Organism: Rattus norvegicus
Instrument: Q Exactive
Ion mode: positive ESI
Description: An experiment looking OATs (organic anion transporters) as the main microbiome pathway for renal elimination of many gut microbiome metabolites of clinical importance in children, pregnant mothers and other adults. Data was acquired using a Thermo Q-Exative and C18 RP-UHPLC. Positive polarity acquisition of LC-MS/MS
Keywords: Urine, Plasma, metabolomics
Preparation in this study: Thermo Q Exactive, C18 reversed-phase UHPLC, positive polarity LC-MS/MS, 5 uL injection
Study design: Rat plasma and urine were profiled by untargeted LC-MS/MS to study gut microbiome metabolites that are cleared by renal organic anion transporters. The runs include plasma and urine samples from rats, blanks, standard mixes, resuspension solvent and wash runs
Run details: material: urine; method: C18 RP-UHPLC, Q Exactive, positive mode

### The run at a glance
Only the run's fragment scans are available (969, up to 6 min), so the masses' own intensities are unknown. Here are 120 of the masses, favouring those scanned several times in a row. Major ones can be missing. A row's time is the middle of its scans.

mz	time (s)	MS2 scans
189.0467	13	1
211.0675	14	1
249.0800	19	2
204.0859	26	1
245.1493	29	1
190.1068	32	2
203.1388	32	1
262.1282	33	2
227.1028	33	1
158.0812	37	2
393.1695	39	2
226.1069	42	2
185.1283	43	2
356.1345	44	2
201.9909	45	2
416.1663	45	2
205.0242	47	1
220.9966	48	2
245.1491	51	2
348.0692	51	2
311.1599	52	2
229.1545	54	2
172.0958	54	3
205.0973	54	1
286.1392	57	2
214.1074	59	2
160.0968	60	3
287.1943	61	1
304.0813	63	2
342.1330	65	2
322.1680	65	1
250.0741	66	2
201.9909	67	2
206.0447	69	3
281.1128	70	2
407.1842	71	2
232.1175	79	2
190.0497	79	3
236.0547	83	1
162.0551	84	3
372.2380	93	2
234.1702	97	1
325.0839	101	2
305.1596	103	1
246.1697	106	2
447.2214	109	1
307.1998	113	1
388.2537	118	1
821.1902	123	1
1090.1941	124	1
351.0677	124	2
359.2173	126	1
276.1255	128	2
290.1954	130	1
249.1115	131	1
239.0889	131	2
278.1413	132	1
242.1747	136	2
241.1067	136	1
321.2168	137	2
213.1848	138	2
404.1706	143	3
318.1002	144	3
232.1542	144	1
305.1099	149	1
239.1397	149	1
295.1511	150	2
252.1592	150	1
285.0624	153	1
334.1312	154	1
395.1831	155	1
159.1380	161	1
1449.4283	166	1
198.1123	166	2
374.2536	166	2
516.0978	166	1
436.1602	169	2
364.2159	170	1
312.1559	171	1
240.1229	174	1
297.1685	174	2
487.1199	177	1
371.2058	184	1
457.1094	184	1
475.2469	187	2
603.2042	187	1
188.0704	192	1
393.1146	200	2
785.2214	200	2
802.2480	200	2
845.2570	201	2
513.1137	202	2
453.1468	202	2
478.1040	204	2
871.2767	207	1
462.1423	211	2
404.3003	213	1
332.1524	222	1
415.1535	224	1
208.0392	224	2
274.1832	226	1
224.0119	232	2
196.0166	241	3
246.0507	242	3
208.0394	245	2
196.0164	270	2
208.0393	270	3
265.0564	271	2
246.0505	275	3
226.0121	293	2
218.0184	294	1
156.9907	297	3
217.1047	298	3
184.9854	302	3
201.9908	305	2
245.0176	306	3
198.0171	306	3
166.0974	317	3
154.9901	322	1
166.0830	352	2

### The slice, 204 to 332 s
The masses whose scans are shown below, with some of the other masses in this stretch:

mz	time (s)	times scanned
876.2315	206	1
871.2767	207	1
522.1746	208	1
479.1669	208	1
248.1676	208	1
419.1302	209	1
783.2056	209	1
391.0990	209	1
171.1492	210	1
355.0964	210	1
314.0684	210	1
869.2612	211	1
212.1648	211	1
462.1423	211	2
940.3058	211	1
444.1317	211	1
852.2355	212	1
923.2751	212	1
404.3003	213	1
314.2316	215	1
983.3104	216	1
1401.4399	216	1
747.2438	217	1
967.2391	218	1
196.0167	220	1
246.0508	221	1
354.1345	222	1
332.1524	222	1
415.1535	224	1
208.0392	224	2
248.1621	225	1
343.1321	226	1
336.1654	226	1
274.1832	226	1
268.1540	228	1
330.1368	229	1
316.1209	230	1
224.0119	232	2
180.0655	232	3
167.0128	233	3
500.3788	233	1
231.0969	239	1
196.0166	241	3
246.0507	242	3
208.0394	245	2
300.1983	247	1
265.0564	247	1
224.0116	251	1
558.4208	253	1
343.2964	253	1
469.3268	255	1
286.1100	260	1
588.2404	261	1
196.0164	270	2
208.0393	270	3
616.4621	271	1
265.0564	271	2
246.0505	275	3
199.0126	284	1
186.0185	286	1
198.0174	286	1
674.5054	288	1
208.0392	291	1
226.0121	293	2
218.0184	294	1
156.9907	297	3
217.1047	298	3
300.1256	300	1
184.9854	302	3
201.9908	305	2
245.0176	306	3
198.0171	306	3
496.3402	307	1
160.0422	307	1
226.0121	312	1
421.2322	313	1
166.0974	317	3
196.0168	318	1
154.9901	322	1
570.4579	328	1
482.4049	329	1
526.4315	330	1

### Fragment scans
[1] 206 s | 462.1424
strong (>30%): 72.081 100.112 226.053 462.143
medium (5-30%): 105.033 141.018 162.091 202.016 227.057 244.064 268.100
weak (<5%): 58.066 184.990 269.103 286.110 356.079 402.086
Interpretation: By mass alone: 100.112 C6H14N+, 72.081 C4H10N+.

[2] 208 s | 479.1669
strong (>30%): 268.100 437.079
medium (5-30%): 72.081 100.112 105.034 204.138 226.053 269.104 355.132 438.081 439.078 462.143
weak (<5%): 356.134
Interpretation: Fragments: 355.132 C16H23N2O5S+, 268.100 C13H18NO3S+, 226.053 C10H12NO3S+, 105.034 C7H5O+. [M+H]+ of C23H30N2O5S2, probably CCCN(CCC)S(=O)(=O)c1ccc(C(=O)Nc2sc3c(c2C(=O)OCC)CCC3)cc1. Confidence 0.70.
Structure candidates for C23H30N2O5S2 [M+H]+, most likely first: CCCN(CCC)S(=O)(=O)c1ccc(C(=O)Nc2sc3c(c2C(=O)OCC)CCC3)cc1 (0.70) | something else (0.30)

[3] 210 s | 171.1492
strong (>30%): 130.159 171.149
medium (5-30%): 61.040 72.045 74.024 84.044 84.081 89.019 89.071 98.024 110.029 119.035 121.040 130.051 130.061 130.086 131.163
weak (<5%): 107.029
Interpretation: Tentative composition C9H19N2O+. This spectrum alone may not be enough to confirm it. Much of the strong signal is not assigned to this ion.

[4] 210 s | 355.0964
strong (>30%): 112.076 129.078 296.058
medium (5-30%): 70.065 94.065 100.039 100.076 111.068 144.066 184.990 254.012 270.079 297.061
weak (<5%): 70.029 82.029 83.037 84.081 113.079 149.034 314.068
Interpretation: Ranked ion formulas (unconfirmed): C15H19N2O6S+, score 0.16. By mass alone: 144.066 C6H10NO3+, 100.039 C4H6NO2+, 94.065 C6H8N+, 70.065 C4H8N+. Often a marker: 70.065 (proline immonium); isomers are possible.

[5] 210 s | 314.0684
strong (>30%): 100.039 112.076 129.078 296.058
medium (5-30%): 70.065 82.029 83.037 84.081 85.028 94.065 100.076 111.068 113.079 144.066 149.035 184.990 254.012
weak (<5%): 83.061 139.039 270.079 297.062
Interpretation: Ranked ion formulas (unconfirmed): C16H13ClN3O2+, score 0.55; C13H16NO6S+, score 0.43. Top candidate: [M+H]+ of C16H12ClN3O2. Assuming C16H13ClN3O2+: peaks explained: 296.058 C16H11ClN3O+, 100.039 C4H6NO2+. Losses from the precursor: H2O to 296.058.

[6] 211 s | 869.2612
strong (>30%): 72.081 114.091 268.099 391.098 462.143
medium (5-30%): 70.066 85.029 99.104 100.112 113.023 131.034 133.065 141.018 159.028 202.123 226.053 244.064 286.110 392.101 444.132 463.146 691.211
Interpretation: By mass alone: 113.023 C5H5O3+, 100.112 C6H14N+, 85.029 C4H5O2+, 72.081 C4H10N+, 70.066 C4H8N+.

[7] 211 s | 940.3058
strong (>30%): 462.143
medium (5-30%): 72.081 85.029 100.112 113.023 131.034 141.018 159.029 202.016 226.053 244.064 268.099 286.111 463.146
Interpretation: By mass alone: 113.023 C5H5O3+, 100.112 C6H14N+, 85.029 C4H5O2+, 72.081 C4H10N+.

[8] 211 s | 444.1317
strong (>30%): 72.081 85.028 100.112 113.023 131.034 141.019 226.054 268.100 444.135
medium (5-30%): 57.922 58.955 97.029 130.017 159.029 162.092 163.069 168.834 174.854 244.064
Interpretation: Ranked ion formulas (unconfirmed): C19H26NO9S+, score 0.30; C22H23ClN3O5+, score 0.14. Losses from the precursor: C6H8O6 to 268.100. By mass alone: 141.019 C6H5O4+, 113.023 C5H5O3+, 100.112 C6H14N+, 85.028 C4H5O2+, 72.081 C4H10N+.

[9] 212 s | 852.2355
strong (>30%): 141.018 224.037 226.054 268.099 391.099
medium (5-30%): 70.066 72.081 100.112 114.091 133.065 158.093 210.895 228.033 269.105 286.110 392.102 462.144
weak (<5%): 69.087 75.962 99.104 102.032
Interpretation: By mass alone: 114.091 C6H12NO+, 100.112 C6H14N+, 72.081 C4H10N+, 70.066 C4H8N+.

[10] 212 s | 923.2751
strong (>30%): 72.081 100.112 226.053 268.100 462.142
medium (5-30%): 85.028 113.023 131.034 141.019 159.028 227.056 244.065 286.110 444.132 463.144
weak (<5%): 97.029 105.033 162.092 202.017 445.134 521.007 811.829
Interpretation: The ion at 462.142 would be the monomer if this is a proton-bound dimer. By mass alone: 113.023 C5H5O3+, 100.112 C6H14N+, 85.028 C4H5O2+, 72.081 C4H10N+.

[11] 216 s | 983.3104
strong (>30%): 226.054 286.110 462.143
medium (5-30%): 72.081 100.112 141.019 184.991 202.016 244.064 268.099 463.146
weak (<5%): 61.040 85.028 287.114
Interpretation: By mass alone: 141.019 C6H5O4+, 100.112 C6H14N+, 72.081 C4H10N+.

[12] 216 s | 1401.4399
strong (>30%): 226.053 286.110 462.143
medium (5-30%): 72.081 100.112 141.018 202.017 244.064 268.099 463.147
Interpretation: By mass alone: 100.112 C6H14N+, 72.081 C4H10N+.

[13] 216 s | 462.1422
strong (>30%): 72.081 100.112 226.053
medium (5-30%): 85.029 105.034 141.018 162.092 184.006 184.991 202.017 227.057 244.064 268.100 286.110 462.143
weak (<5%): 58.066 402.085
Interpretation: Elutes with scan 2, and the two masses fit one molecule, C23H30N2O5S2, as [M+H]+ there and [M+H-NH3]+ here. From this scan alone: Ranked ion formulas (unconfirmed): C19H28NO10S+, score 0.26. Losses from the precursor: C6H8O6 to 286.110. By mass alone: 100.112 C6H14N+, 85.029 C4H5O2+, 72.081 C4H10N+.

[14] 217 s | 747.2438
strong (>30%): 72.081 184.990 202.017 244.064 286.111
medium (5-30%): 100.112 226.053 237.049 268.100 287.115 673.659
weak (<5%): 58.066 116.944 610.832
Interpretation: By mass alone: 100.112 C6H14N+, 72.081 C4H10N+.

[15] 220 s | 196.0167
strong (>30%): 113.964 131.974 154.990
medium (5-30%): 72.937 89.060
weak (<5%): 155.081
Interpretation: Likely inorganic or metal-containing ion. Confidence 0.80.

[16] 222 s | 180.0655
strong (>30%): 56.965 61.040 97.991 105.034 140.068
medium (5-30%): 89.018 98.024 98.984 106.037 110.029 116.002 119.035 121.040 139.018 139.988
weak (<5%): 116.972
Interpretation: Peaks explained: 105.034 C7H5O+, 98.024 C4H4NO2+. [M+H]+ of C9H9NO3, probably Hippuric acid, O=C(O)CNC(=O)c1ccccc1. Much of the strong signal is not assigned to this ion.

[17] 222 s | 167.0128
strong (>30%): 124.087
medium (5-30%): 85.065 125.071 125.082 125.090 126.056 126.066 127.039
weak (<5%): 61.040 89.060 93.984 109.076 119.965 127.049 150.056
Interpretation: Probably not a sample metabolite as such: iron adduct ion, FeC5H12ONa+. A better scan would help confirm this. Confidence 0.90.

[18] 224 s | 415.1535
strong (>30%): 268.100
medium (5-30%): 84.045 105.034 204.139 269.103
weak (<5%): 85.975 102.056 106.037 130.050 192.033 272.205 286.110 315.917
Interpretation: Likely formula C18H26N2O7S ([M+H]+, ion C18H27N2O7S+). Confidence 0.79.
Structure candidates for C18H26N2O7S [M+H]+, most likely first: 2-[[4-(dipropylsulfamoyl)benzoyl]amino]pentanedioic acid, CCCN(CCC)S(=O)(=O)c1ccc(C(=O)NC(CCC(=O)O)C(=O)O)cc1 (0.46) | something else (0.54)

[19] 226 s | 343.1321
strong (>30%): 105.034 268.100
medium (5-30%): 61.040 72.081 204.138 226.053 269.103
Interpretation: Assigned ions: 268.100 C13H18NO3S+, 105.034 C7H5O+. [M+H]+ of C15H22N2O5S; best candidate, uncertain: 2-[[4-(dipropylsulfamoyl)benzoyl]amino]acetic acid, CCCN(CCC)S(=O)(=O)c1ccc(C(=O)NCC(=O)O)cc1. Confidence 0.69.
Structure candidates for C15H22N2O5S [M+H]+, most likely first: 2-[[4-(dipropylsulfamoyl)benzoyl]amino]acetic acid, CCCN(CCC)S(=O)(=O)c1ccc(C(=O)NCC(=O)O)cc1 (0.69) | something else (0.31)

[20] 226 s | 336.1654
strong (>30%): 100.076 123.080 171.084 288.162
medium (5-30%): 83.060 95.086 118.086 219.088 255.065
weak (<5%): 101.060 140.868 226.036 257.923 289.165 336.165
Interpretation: Assigned product ions: 123.080 C8H11O+, 100.076 C5H10NO+. Tentative composition C14H26NO8+. Confidence 0.52.

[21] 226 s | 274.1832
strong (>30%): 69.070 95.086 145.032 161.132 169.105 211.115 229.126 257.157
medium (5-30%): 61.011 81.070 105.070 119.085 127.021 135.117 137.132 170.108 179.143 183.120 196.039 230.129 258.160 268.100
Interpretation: Fragment formulas: 257.157 C14H25O2S+, 229.126 C12H21O2S+, 211.115 C12H19OS+, 169.105 C10H17S+, 145.032 C6H9O2S+, 69.070 C5H9+. The ion is C14H28NO2S+. Confidence 0.93.

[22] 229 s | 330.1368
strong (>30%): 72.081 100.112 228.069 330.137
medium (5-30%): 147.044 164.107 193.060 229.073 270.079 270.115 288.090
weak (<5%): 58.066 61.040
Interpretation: Ranked ion formulas (unconfirmed): C15H24NO5S+, score 0.37. Losses from the precursor: C2H4O2 to 270.115. By mass alone: 164.107 C10H14NO+, 100.112 C6H14N+, 72.081 C4H10N+.

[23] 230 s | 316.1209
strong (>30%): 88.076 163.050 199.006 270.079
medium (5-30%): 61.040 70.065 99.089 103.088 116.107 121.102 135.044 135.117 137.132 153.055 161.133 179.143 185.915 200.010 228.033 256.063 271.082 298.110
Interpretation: Fragments: 270.079 C12H16NO4S+, 199.006 C8H7O4S+. Likely formula C14H21NO5S ([M+H]+, ion C14H22NO5S+). Confidence 0.81.
Structure candidates for C14H21NO5S [M+H]+, most likely first: CCCN(CCCO)S(=O)(=O)c1ccc(C(=O)OC)cc1 (in silico) (0.14) | Acetochlor-ESA, CCOCN(C(=O)CS(=O)(=O)O)c1c(C)cccc1CC (0.05) | 2-[4-[2-ethoxyethyl(ethyl)sulfamoyl]phenyl]acetic acid, CCOCCN(CC)S(=O)(=O)c1ccc(CC(=O)O)cc1 (0.03) | something else (0.78)

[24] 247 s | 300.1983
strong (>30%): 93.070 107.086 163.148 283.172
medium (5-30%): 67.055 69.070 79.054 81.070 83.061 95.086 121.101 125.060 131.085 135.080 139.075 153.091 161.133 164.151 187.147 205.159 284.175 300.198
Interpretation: Peaks explained: 283.172 C16H27O2S+, 163.148 C12H19+, 107.086 C8H11+, 93.070 C7H9+. The ion is C16H30NO2S+. Confidence 0.93.

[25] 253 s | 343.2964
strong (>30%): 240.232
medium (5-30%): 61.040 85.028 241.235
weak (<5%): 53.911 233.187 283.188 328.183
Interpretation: Fragment formulas: 240.232 C15H30NO+, 85.028 C4H5O2+. [M]+ of C19H39N2O3: Lauramidopropyl betaine, CCCCCCCCCCCC(=O)NCCC[N+](C)(C)CC(=O)[O-], or an isomer much like it. Confidence 0.94.

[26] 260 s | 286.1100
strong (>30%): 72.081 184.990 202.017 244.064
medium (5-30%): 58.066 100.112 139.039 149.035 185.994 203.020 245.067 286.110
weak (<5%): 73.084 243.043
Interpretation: Fragment formulas: 202.017 C7H8NO4S+, 184.990 C7H5O4S+, 72.081 C4H10N+. probenecid, C13H19NO4S, [M+H]+, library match (level 2). SMILES CCCN(CCC)S(=O)(=O)c1ccc(C(=O)O)cc1

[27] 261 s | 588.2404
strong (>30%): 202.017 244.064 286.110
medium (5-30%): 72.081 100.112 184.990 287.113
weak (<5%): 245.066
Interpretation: Comes out with scan 26, and together they fit one molecule, C13H19NO4S, as [M+H]+ there and [2M+NH4]+ here. C13H19NO4S, seen as [2M+NH4]+; assigned to probenecid, CCCN(CCC)S(=O)(=O)c1ccc(C(=O)O)cc1. Confidence 0.92. Likely class: Benzene and substituted derivatives. This ion alone may not settle the call.

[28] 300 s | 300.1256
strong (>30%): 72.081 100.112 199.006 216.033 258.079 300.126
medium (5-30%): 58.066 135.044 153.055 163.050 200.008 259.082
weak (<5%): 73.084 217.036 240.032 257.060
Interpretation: Assigned product ions: 258.079 C11H16NO4S+, 216.033 C8H10NO4S+, 199.006 C8H7O4S+, 72.081 C4H10N+. [M+H]+ of C14H21NO4S; best candidate, uncertain: methyl 4-(dipropylsulfamoyl)benzoate, CCCN(CCC)S(=O)(=O)c1ccc(C(=O)OC)cc1. Confidence 0.67.
Structure candidates for C14H21NO4S [M+H]+, most likely first: methyl 4-(dipropylsulfamoyl)benzoate, CCCN(CCC)S(=O)(=O)c1ccc(C(=O)OC)cc1 (0.67) | something else (0.33)

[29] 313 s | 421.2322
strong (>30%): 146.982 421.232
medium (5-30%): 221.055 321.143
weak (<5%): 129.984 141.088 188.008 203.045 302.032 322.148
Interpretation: Assigned ions: 321.143 C12H27NaO6P+, 221.055 C6H15NaO5P+, 203.045 C6H13NaO4P+, 146.982 C2H5NaO4P+. Likely formula C18H39O7P ([M+Na]+, ion C18H39NaO7P+). Confidence 1.00.
Structure candidates for C18H39O7P [M+Na]+, most likely first: Tri(butoxyethyl)phosphate, CCCCOCCOP(=O)(OCCOCCCC)OCCOCCCC (0.17) | something else (0.83)

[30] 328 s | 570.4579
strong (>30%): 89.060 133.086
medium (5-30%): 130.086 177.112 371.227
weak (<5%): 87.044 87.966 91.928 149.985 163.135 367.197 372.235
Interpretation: Fragment formulas: 133.086 C6H13O3+, 89.060 C4H9O2+. Likely formula C29H60O9 ([M+NH4]+, ion C29H64NO9+). Confidence 0.95.
Structure candidates for C29H60O9 [M+NH4]+, most likely first: CCCCCCCCCCCC(C)OCCOCCOCCOCCOCCOCCOCCOCCO (0.26) | CCCCCCCCCCCCCOCCOCCOCCOCCOCCOCCOCCOCCO (0.14) | CCCCCCCCCCC(CC)OCCOCCOCCOCCOCCOCCOCCOCCO (in silico) (0.04) | CCCCCCC(CCCCCC)OCCOCCOCCOCCOCCOCCOCCOCCO (in silico) (0.03) | something else (0.53)

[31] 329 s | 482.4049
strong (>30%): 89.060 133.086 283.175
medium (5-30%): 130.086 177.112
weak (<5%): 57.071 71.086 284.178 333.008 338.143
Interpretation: Likely formula C25H52O7 ([M+NH4]+, ion C25H56NO7+). Confidence 0.92.
Structure candidates for C25H52O7 [M+NH4]+, most likely first: CCCCCCCCCCCCCOCCOCCOCCOCCOCCOCCO (0.28) | CCCCCCCCCCCC(C)OCCOCCOCCOCCOCCOCCO (in silico) (0.06) | something else (0.66)

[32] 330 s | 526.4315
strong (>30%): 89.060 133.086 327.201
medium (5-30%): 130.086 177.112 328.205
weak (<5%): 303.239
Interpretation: The ion is C27H60NO8+. Confidence 0.97. Likely class: Organooxygen compounds.

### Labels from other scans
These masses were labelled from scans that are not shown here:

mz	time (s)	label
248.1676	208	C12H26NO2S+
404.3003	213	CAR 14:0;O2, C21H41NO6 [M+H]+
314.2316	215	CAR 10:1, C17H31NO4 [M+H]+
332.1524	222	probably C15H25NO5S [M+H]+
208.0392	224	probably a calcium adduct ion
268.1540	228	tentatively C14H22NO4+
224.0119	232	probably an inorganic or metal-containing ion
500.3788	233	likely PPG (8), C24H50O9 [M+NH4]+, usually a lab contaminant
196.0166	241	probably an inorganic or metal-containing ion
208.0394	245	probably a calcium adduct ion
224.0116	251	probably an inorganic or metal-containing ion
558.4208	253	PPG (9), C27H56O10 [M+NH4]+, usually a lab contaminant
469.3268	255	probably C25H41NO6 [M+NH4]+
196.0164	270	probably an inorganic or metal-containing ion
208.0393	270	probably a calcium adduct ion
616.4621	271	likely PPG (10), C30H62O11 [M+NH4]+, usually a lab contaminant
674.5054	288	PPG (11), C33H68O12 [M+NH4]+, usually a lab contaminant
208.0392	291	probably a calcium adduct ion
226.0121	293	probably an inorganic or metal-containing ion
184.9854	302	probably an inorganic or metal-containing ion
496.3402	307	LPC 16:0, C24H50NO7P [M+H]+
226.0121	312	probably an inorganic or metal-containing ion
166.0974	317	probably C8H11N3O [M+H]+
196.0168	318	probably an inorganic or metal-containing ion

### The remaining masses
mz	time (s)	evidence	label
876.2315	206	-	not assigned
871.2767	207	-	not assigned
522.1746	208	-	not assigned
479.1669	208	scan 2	likely CCCN(CCC)S(=O)(=O)c1ccc(C(=O)Nc2sc3c(c2C(=O)OCC)CCC3)cc1, C23H30N2O5S2 [M+H]+
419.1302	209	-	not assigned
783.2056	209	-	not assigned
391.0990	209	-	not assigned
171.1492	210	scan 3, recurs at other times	tentatively C9H19N2O+ (the spectrum may be mixed) (perhaps background, or a peak's tail)
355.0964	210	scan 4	not assigned
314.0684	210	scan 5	not assigned
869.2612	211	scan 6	not assigned
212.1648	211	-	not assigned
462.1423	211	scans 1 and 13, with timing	probably [M+H-NH3]+ of the molecule that gives 479.1669 (C23H30N2O5S2)
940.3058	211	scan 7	not assigned
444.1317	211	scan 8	not assigned
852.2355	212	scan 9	not assigned
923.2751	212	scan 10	not assigned
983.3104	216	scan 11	not assigned
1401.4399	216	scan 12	not assigned
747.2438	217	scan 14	not assigned
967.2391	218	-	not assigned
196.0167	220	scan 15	probably an inorganic or metal-containing ion
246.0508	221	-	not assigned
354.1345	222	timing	probably [M+Na]+ of the molecule that gives 332.1524 (C15H25NO5S)
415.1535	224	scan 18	probably C18H26N2O7S [M+H]+
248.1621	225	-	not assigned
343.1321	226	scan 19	tentatively 2-[[4-(dipropylsulfamoyl)benzoyl]amino]acetic acid, C15H22N2O5S [M+H]+
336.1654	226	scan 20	tentatively C14H26NO8+
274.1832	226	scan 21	C14H28NO2S+
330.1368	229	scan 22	not assigned
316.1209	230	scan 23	probably C14H21NO5S [M+H]+
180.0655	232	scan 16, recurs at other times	likely Hippuric acid, C9H9NO3 [M+H]+ (the spectrum may be mixed) (perhaps background, or a peak's tail)
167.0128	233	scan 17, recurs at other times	probably an iron adduct ion (perhaps background, or a peak's tail)
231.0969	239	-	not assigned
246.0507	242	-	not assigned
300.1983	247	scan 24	C16H30NO2S+
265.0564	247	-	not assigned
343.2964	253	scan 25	Lauramidopropyl betaine or an isomer, C19H39N2O3 [M]+, usually a lab contaminant
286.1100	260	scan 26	putatively probenecid, C13H19NO4S [M+H]+
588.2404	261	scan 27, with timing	probably [2M+NH4]+ of the molecule that gives 286.1100 (putatively probenecid)
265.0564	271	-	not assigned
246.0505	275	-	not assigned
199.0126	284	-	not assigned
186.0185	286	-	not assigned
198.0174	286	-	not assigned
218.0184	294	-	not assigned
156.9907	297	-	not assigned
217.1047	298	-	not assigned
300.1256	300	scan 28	tentatively methyl 4-(dipropylsulfamoyl)benzoate, C14H21NO4S [M+H]+
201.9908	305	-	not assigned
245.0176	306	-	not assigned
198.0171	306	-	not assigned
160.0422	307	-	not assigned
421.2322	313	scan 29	probably C18H39O7P [M+Na]+
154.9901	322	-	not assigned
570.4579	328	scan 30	probably C29H60O9 [M+NH4]+
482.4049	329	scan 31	probably C25H52O7 [M+NH4]+
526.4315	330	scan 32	C27H60NO8+

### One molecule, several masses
- At 208 s, 2 masses probably come from one molecule, likely CCCN(CCC)S(=O)(=O)c1ccc(C(=O)Nc2sc3c(c2C(=O)OCC)CCC3)cc1 (C23H30N2O5S2): 479.1669 [M+H]+ and 462.1423 [M+H-NH3]+.
- At 222 s, 2 masses probably come from one molecule, C15H25NO5S: 332.1524 [M+H]+ and 354.1345 [M+Na]+.
- At 260 s, 2 masses probably come from one molecule, putatively probenecid (C13H19NO4S): 286.1100 [M+H]+ and 588.2404 [2M+NH4]+.